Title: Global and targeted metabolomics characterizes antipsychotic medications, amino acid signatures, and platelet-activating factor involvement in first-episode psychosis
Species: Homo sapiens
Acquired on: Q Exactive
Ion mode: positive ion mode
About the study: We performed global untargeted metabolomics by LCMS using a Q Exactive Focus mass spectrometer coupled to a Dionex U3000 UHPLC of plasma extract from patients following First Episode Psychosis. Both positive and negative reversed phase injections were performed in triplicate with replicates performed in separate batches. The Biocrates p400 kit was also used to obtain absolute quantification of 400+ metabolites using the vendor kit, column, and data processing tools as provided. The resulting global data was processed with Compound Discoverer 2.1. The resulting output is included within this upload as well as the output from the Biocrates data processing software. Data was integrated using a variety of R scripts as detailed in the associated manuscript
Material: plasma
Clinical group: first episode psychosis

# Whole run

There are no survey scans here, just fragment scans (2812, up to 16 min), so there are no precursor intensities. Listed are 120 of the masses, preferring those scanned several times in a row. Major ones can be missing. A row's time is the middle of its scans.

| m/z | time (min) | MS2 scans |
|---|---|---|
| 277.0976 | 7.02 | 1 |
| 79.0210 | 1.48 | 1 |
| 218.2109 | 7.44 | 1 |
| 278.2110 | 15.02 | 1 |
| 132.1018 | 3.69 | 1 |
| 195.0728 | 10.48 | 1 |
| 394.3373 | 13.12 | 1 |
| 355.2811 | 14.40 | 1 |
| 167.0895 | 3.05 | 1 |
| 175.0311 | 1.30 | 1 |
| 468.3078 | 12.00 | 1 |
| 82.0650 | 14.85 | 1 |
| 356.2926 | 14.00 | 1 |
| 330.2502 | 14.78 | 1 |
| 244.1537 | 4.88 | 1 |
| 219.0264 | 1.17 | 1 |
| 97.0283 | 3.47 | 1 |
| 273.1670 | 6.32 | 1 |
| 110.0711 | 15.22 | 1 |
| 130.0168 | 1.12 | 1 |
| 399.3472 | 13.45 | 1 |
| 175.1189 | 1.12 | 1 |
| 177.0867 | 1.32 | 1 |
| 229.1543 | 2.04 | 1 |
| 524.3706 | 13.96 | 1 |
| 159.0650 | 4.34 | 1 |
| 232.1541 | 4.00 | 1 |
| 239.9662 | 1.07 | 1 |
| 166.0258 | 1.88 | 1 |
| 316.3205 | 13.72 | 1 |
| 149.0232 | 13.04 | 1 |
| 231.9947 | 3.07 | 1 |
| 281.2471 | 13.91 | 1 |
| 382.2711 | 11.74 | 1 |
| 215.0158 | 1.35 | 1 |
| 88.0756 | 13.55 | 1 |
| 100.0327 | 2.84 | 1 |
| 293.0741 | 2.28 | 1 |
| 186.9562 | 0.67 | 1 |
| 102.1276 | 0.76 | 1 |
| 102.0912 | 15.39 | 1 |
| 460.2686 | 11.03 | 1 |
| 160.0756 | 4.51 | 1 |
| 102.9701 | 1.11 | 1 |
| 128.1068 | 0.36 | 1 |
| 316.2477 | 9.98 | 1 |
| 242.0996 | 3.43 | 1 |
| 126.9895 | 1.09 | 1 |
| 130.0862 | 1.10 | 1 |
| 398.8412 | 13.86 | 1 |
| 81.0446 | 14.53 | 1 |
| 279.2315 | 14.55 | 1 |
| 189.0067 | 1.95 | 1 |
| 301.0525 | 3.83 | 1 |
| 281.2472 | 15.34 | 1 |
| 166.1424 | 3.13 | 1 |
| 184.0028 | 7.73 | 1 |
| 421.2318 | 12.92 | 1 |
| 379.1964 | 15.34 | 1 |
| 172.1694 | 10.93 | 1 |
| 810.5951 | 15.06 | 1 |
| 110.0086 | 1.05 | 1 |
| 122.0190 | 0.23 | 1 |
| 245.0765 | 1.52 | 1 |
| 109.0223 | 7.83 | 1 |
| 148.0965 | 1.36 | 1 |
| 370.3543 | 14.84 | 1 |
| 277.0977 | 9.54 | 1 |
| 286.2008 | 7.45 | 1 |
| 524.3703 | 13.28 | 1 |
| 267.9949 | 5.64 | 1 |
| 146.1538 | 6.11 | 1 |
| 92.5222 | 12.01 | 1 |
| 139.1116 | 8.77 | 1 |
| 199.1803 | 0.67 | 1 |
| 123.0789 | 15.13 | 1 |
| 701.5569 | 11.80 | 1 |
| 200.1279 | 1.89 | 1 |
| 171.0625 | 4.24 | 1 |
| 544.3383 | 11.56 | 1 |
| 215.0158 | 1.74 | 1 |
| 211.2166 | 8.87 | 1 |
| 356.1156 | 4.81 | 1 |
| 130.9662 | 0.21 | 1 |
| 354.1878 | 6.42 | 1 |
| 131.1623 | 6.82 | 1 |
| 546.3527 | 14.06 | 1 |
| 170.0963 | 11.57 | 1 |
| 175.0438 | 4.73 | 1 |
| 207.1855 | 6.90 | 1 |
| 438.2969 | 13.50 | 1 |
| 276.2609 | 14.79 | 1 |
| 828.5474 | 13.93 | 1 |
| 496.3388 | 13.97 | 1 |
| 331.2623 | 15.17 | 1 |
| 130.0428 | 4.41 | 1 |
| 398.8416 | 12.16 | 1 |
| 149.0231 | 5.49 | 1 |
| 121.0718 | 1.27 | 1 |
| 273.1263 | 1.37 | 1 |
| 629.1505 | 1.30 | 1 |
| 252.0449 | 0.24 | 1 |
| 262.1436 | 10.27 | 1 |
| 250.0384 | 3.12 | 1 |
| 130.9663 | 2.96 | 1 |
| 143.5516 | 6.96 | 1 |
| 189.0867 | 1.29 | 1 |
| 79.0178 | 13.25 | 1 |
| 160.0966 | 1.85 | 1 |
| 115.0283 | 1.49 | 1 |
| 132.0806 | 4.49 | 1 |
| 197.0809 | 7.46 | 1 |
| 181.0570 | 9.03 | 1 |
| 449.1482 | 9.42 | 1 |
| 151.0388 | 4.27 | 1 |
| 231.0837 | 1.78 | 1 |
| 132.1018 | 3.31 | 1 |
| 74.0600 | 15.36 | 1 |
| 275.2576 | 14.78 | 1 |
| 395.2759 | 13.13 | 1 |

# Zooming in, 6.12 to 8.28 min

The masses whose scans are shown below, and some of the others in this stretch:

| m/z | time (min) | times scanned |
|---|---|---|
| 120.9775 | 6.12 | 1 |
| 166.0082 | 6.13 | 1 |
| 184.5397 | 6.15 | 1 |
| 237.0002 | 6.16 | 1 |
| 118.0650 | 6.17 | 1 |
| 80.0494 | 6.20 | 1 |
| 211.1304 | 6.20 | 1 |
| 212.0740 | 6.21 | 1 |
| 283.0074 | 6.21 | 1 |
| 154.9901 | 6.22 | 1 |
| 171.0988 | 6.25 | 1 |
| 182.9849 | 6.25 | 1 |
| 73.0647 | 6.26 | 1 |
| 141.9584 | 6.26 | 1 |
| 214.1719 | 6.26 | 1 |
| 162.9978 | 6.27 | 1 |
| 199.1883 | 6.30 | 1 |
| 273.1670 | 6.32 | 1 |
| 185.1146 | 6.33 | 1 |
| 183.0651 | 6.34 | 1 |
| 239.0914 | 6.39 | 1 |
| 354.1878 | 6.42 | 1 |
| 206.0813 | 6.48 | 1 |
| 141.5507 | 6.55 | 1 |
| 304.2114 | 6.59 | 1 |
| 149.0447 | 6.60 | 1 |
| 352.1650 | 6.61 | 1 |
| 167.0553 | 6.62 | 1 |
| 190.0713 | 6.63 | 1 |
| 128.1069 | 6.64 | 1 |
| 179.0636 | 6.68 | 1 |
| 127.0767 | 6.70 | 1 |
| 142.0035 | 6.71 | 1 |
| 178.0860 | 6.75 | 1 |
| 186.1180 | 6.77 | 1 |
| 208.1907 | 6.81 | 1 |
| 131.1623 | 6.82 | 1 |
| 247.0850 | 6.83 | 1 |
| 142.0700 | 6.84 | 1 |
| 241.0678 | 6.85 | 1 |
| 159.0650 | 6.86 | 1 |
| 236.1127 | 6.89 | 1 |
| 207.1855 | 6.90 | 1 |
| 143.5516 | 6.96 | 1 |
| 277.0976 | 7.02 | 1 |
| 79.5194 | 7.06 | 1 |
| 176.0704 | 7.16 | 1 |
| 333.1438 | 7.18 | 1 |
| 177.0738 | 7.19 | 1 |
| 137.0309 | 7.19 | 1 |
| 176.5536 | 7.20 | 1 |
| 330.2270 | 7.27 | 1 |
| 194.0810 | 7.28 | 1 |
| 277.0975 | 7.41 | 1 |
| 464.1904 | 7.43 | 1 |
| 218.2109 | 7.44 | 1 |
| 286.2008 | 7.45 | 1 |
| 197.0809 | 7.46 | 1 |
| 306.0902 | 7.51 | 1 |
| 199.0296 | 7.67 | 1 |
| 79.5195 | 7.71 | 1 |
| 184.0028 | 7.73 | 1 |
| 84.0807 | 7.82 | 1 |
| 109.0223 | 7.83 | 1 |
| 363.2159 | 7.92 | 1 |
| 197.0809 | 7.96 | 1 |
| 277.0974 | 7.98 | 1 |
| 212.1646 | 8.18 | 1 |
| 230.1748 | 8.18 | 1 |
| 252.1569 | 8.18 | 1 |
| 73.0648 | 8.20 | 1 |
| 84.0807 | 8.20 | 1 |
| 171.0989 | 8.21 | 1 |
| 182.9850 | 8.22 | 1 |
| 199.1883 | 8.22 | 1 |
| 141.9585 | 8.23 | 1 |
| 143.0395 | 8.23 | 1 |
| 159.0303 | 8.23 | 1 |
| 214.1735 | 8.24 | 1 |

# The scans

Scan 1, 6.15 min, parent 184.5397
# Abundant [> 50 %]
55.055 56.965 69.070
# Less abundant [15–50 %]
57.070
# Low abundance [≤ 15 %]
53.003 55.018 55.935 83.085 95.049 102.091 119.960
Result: Unassigned.

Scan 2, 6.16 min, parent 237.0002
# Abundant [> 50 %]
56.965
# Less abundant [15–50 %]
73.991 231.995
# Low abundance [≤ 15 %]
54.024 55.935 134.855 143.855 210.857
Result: Likely calcium adduct ion: CaC8H9N2O2S+. Confidence 0.56.

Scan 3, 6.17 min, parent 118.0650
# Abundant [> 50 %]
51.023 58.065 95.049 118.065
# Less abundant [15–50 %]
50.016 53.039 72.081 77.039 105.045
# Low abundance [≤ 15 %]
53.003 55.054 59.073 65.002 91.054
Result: Ion formula C8H8N+; adduct and structure open.

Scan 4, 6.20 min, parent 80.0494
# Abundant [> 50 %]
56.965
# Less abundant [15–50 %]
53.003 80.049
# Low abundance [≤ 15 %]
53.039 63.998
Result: Ion formula probably C5H6N+. This spectrum alone may not be enough to confirm it. Some main peaks are unassigned, so the spectrum may be mixed.

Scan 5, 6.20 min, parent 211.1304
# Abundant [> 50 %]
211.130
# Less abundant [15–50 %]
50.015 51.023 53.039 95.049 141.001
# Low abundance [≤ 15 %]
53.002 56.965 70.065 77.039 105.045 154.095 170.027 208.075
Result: Not annotated.

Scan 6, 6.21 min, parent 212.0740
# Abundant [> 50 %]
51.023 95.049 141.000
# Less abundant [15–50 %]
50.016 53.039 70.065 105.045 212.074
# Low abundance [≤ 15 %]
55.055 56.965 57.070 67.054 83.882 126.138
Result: Ion formula probably C10H14NO2S+. Confidence 0.54.
Structure candidates for C10H13NO2S [M+H]+, most likely first:
  0.44 1-(benzenesulfonyl)pyrrolidine, O=S(=O)(c1ccccc1)N1CCCC1
  0.56 none of these
Annotated peaks:
  m/z 212.074 precursor
  m/z 141.000 C6H5O2S+ (C4H9N lost)
  m/z 95.049 C6H7O+ (C4H7NOS lost)
  m/z 70.065 C4H8N+ (C6H6O2S lost)
  m/z 67.054 C5H7+ (C5H7NO2S lost)
  m/z 57.070 C4H9+ (C6H5NO2S lost)
  m/z 55.055 C4H7+ (C6H7NO2S lost)
  m/z 53.039 C4H5+ (C6H9NO2S lost)
  m/z 51.023 C4H3+ (C6H11NO2S lost)
  m/z 50.016 C4H2+•

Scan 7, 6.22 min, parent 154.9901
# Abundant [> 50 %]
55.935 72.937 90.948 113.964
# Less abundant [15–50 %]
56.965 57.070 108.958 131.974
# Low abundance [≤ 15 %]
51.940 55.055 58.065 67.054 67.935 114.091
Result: Reads as inorganic or metal-containing ion. Confidence 0.80.

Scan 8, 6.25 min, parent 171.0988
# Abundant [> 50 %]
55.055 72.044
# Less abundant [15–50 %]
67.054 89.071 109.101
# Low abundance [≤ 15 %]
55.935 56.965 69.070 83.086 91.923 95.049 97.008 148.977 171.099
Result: Fragments with one fitting formula: 95.049 C6H7O+.

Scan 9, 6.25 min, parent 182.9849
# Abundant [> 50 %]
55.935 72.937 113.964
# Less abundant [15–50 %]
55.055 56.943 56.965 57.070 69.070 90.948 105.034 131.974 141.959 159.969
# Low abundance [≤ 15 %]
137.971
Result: Reads as inorganic or metal-containing ion. Confidence 0.80.

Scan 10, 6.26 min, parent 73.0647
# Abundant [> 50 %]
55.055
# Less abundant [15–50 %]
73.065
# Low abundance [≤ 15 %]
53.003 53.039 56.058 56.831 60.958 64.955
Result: Likely formula C4H8O ([M+H]+, ion C4H9O+). Confidence 0.95.
Structure candidates for C4H8O [M+H]+, most likely first:
  0.34 Tetrahydrofuran, C1CCOC1
  0.08 Butanone, CCC(C)=O
  0.06 2-methylpropanal, CC(C)C=O
  0.03 Cyclobutanol, OC1CCC1
  0.49 none of these
Annotated peaks:
  m/z 73.065 precursor
  m/z 55.055 C4H7+ (H2O lost)

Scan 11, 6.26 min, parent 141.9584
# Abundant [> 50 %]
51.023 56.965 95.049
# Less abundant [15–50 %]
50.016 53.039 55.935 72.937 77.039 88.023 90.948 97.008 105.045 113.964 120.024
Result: Likely iron adduct ion: FeC3H4NO2+. Confidence 0.97.

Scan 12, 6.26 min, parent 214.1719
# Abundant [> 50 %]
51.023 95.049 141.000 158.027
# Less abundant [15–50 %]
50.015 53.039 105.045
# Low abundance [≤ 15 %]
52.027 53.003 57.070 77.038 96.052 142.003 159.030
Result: Unassigned.

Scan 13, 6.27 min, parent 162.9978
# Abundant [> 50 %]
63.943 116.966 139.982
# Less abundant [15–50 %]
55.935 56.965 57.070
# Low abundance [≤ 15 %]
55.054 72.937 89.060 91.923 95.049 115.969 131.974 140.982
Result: Reads as inorganic or metal-containing ion. Confidence 0.80.

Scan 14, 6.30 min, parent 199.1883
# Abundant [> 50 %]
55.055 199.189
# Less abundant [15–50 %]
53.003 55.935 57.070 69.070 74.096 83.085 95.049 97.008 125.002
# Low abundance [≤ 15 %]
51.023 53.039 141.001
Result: Fragments with one fitting formula: 74.096 C4H12N+.

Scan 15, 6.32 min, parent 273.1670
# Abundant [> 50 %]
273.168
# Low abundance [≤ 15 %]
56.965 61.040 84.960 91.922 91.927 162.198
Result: Ion formula C12H26NaO5+; adduct and structure open. Another ion of the same compound would help confirm this.

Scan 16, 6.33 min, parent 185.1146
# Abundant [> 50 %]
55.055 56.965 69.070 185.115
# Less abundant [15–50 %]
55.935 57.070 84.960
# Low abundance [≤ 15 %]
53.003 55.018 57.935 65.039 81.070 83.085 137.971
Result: Ion formula probably C8H18NaO3+. This scan alone may not settle the call. Confidence 0.74.
Annotated peaks:
  m/z 185.115 precursor
  m/z 83.085 C6H11+
  m/z 81.070 C6H9+
  m/z 69.070 C5H9+
  m/z 65.039 C5H5+
  m/z 57.070 C4H9+ (C4H9NaO3 lost)
  m/z 55.055 C4H7+
  m/z 55.018 C3H3O+

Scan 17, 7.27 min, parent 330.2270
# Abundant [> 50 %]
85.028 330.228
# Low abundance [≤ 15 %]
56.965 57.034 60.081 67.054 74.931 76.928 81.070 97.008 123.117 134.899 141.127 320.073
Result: Fragments are those of a acylcarnitine. Mass fits CAR 10:1;O, C17H31NO5, as [M+H]+.
Annotated peaks:
  m/z 330.228 precursor
  m/z 123.117 C9H15+
  m/z 85.028 C4H5O2+
  m/z 81.070 C6H9+
  m/z 60.081 C3H10N+

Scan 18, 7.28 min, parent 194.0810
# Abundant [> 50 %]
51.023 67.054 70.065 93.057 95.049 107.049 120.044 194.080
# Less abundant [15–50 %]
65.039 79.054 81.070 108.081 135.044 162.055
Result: Likely formula C10H11NO3 ([M+H]+, ion C10H12NO3+). Confidence 0.84.
Structure candidates for C10H11NO3 [M+H]+, most likely first:
  0.21 methyl 4-acetamidobenzoate, COC(=O)c1ccc(NC(C)=O)cc1
  0.79 none of these
Annotated peaks:
  m/z 194.080 precursor
  m/z 162.055 C9H8NO2+ (CH4O lost)
  m/z 135.044 C8H7O2+ (C2H5NO lost)
  m/z 120.044 C7H6NO+ (C3H6O2 lost)
  m/z 108.081 C7H10N+ (C3H2O3 lost)
  m/z 107.049 C7H7O+ (C3H5NO2 lost)
  m/z 95.049 C6H7O+ (C4H5NO2 lost)
  m/z 93.057 C6H7N+•
  m/z 81.070 C6H9+ (C4H3NO3 lost)
  m/z 79.054 C6H7+ (C4H5NO3 lost)
  m/z 70.065 C4H8N+ (C6H4O3 lost)
  m/z 67.054 C5H7+ (C5H5NO3 lost)
  m/z 65.039 C5H5+ (C5H7NO3 lost)
  m/z 51.023 C4H3+ (C6H9NO3 lost)

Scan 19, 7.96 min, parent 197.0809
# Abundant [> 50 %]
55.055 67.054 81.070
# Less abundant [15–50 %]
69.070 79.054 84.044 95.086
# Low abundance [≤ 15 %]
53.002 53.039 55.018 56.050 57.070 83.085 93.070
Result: Ion formula C10H13O4+; adduct and structure open. Confidence 0.97.
Annotated peaks:
  m/z 95.086 C7H11+ (C3H2O4 lost)
  m/z 93.070 C7H9+ (C3H4O4 lost)
  m/z 83.085 C6H11+ (C4H2O4 lost)
  m/z 81.070 C6H9+ (C4H4O4 lost)
  m/z 79.054 C6H7+ (C4H6O4 lost)
  m/z 69.070 C5H9+ (C5H4O4 lost)
  m/z 67.054 C5H7+ (C5H6O4 lost)
  m/z 57.070 C4H9+ (C6H4O4 lost)
  m/z 55.055 C4H7+ (C6H6O4 lost)
  m/z 55.018 C3H3O+ (C7H10O3 lost)
  m/z 53.039 C4H5+ (C6H8O4 lost)
  m/z 53.002 C3HO+ (C7H12O3 lost)

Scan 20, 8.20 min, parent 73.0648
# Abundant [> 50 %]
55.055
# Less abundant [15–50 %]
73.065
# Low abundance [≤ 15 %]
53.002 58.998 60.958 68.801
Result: Likely formula C4H8O ([M+H]+, ion C4H9O+). Confidence 0.95.
Structure candidates for C4H8O [M+H]+, most likely first:
  0.34 Tetrahydrofuran, C1CCOC1
  0.08 Butanone, CCC(C)=O
  0.06 2-methylpropanal, CC(C)C=O
  0.03 Cyclobutanol, OC1CCC1
  0.49 none of these
Annotated peaks:
  m/z 73.065 precursor
  m/z 55.055 C4H7+ (H2O lost)

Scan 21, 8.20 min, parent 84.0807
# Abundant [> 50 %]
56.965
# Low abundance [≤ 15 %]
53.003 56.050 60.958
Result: Reads as inorganic or metal-containing ion. This scan alone may not settle the call. Confidence 0.78.

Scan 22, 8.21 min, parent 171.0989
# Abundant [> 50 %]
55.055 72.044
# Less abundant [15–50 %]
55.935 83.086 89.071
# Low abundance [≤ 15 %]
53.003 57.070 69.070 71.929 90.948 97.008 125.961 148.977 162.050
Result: Fragments with one fitting formula: 57.070 C4H9+.

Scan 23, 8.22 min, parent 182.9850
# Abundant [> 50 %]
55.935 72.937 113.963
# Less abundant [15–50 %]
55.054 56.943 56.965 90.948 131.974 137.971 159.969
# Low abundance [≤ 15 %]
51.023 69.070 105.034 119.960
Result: Reads as inorganic or metal-containing ion. Confidence 0.80.

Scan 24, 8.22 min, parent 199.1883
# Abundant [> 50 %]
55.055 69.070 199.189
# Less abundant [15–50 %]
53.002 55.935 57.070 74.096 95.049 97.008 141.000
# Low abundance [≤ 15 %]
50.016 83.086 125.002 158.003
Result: Likely formula C12H23NO ([M+H]+, ion C12H24NO+). The selected precursor is its M+1 isotope peak. Confidence 0.87.

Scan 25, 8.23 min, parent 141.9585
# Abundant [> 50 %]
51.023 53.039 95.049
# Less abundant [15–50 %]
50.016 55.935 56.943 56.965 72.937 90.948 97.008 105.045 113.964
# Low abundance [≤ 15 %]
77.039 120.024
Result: Likely iron adduct ion: FeC3H4NO2+. Confidence 0.97.

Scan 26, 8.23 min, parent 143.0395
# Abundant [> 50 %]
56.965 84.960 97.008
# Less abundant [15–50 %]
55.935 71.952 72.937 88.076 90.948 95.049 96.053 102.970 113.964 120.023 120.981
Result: Fragments with one fitting formula: 95.049 C6H7O+.

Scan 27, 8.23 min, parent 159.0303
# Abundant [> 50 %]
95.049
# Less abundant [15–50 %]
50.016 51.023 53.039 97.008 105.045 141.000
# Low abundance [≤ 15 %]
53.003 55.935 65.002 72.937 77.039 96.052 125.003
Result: Ion formula C6H8NO2S+; adduct and structure open. Confidence 0.98. Class: Benzene and substituted derivatives. The selected precursor is its M+1 isotope peak.

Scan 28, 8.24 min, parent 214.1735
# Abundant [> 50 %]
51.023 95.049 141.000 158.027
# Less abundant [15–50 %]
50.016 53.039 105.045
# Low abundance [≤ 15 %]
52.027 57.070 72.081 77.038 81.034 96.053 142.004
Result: No annotation.

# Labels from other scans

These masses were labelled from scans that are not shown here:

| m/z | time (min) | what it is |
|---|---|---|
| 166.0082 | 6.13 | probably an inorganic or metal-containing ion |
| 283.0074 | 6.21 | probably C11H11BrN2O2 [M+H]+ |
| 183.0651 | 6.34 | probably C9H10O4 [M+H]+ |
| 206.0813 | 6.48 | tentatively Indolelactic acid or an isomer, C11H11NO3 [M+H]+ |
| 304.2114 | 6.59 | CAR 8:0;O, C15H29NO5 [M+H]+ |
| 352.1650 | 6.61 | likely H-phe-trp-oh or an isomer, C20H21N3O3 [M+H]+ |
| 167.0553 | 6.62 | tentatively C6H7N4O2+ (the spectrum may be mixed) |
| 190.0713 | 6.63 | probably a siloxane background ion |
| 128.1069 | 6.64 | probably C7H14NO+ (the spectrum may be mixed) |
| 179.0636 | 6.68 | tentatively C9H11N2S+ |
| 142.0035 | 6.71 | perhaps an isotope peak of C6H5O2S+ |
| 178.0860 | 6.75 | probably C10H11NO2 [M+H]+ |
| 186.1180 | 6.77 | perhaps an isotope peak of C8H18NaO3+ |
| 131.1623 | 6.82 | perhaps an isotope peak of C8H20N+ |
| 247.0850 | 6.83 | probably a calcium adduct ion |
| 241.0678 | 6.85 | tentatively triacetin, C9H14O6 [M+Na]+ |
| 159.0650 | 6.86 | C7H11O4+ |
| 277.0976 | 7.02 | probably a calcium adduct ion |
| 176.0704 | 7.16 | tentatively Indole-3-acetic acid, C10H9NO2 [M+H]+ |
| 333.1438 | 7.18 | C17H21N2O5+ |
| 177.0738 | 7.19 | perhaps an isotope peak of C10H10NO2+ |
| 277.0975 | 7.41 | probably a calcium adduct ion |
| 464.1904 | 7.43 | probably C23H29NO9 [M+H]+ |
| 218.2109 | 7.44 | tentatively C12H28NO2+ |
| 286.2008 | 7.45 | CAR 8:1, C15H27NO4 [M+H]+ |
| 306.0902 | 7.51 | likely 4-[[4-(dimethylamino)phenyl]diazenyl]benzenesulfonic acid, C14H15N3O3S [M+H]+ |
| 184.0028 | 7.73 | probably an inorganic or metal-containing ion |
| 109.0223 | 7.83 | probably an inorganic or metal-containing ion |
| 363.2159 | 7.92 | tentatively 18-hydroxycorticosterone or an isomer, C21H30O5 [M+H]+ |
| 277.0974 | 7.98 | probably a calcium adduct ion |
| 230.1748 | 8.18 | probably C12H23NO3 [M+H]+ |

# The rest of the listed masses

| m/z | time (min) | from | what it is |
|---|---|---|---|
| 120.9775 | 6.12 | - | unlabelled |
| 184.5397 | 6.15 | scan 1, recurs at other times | unlabelled (perhaps background, or a peak's tail) |
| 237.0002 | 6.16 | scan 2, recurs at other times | probably a calcium adduct ion (perhaps background, or a peak's tail) |
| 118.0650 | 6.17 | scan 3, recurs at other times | probably C8H8N+ (perhaps background, or a peak's tail) |
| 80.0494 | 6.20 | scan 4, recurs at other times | tentatively C5H6N+ (the spectrum may be mixed) (perhaps background, or a peak's tail) |
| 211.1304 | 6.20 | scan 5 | unlabelled |
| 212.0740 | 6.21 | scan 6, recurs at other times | tentatively C10H14NO2S+ (perhaps background, or a peak's tail) |
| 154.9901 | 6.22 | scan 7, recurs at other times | probably an inorganic or metal-containing ion (perhaps background, or a peak's tail) |
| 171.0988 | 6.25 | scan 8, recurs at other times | unlabelled (perhaps background, or a peak's tail) |
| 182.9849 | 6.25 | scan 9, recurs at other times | probably an inorganic or metal-containing ion (perhaps background, or a peak's tail) |
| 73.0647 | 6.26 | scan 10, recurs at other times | probably C4H8O [M+H]+ (perhaps background, or a peak's tail) |
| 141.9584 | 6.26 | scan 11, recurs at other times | probably an iron adduct ion (perhaps background, or a peak's tail) |
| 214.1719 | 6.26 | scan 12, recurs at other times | unlabelled (perhaps background, or a peak's tail) |
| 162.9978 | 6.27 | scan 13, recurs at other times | probably an inorganic or metal-containing ion (perhaps background, or a peak's tail) |
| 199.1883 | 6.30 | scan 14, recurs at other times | unlabelled (perhaps background, or a peak's tail) |
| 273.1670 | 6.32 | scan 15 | probably C12H26NaO5+ |
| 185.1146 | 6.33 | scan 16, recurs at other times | tentatively C8H18NaO3+ (perhaps background, or a peak's tail) |
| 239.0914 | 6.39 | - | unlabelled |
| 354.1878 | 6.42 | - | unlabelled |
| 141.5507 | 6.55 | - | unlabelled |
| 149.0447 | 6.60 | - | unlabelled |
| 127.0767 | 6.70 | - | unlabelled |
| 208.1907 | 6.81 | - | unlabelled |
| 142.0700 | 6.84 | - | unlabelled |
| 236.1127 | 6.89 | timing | probably [M+NH4]+ of the molecule that gives 241.0678 (tentatively triacetin) |
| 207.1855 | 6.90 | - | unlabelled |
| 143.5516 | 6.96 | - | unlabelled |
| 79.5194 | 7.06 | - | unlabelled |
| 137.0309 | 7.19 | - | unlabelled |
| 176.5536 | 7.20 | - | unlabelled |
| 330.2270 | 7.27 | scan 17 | CAR 10:1;O, C17H31NO5 [M+H]+ |
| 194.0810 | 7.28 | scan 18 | probably C10H11NO3 [M+H]+ |
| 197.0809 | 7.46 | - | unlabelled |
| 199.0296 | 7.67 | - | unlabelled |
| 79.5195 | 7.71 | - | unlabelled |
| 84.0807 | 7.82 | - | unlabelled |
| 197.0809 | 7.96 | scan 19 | C10H13O4+ |
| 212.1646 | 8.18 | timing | probably [M+H-H2O]+ of the molecule that gives 230.1748 (C12H23NO3) |
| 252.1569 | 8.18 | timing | probably [M+Na]+ of the molecule that gives 230.1748 (C12H23NO3) |
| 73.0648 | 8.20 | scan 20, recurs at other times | probably C4H8O [M+H]+ (perhaps background, or a peak's tail) |
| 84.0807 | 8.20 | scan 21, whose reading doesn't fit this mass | unlabelled |
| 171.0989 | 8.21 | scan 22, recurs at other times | unlabelled (perhaps background, or a peak's tail) |
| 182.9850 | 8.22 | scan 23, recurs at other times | probably an inorganic or metal-containing ion (perhaps background, or a peak's tail) |
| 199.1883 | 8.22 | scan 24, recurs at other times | perhaps an isotope peak of C12H24NO+ (perhaps background, or a peak's tail) |
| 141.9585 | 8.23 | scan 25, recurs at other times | probably an iron adduct ion (perhaps background, or a peak's tail) |
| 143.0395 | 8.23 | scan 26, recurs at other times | unlabelled (perhaps background, or a peak's tail) |
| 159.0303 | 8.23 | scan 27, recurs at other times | perhaps an isotope peak of C6H8NO2S+ (perhaps background, or a peak's tail) |
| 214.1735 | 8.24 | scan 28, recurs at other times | unlabelled (perhaps background, or a peak's tail) |

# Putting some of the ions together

- At 6.85 min, 2 masses probably come from one molecule, tentatively triacetin (C9H14O6): 241.0678 [M+Na]+ and 236.1127 [M+NH4]+.
- At 8.18 min, 3 masses probably come from one molecule, C12H23NO3: 230.1748 [M+H]+, 252.1569 [M+Na]+ and 212.1646 [M+H-H2O]+.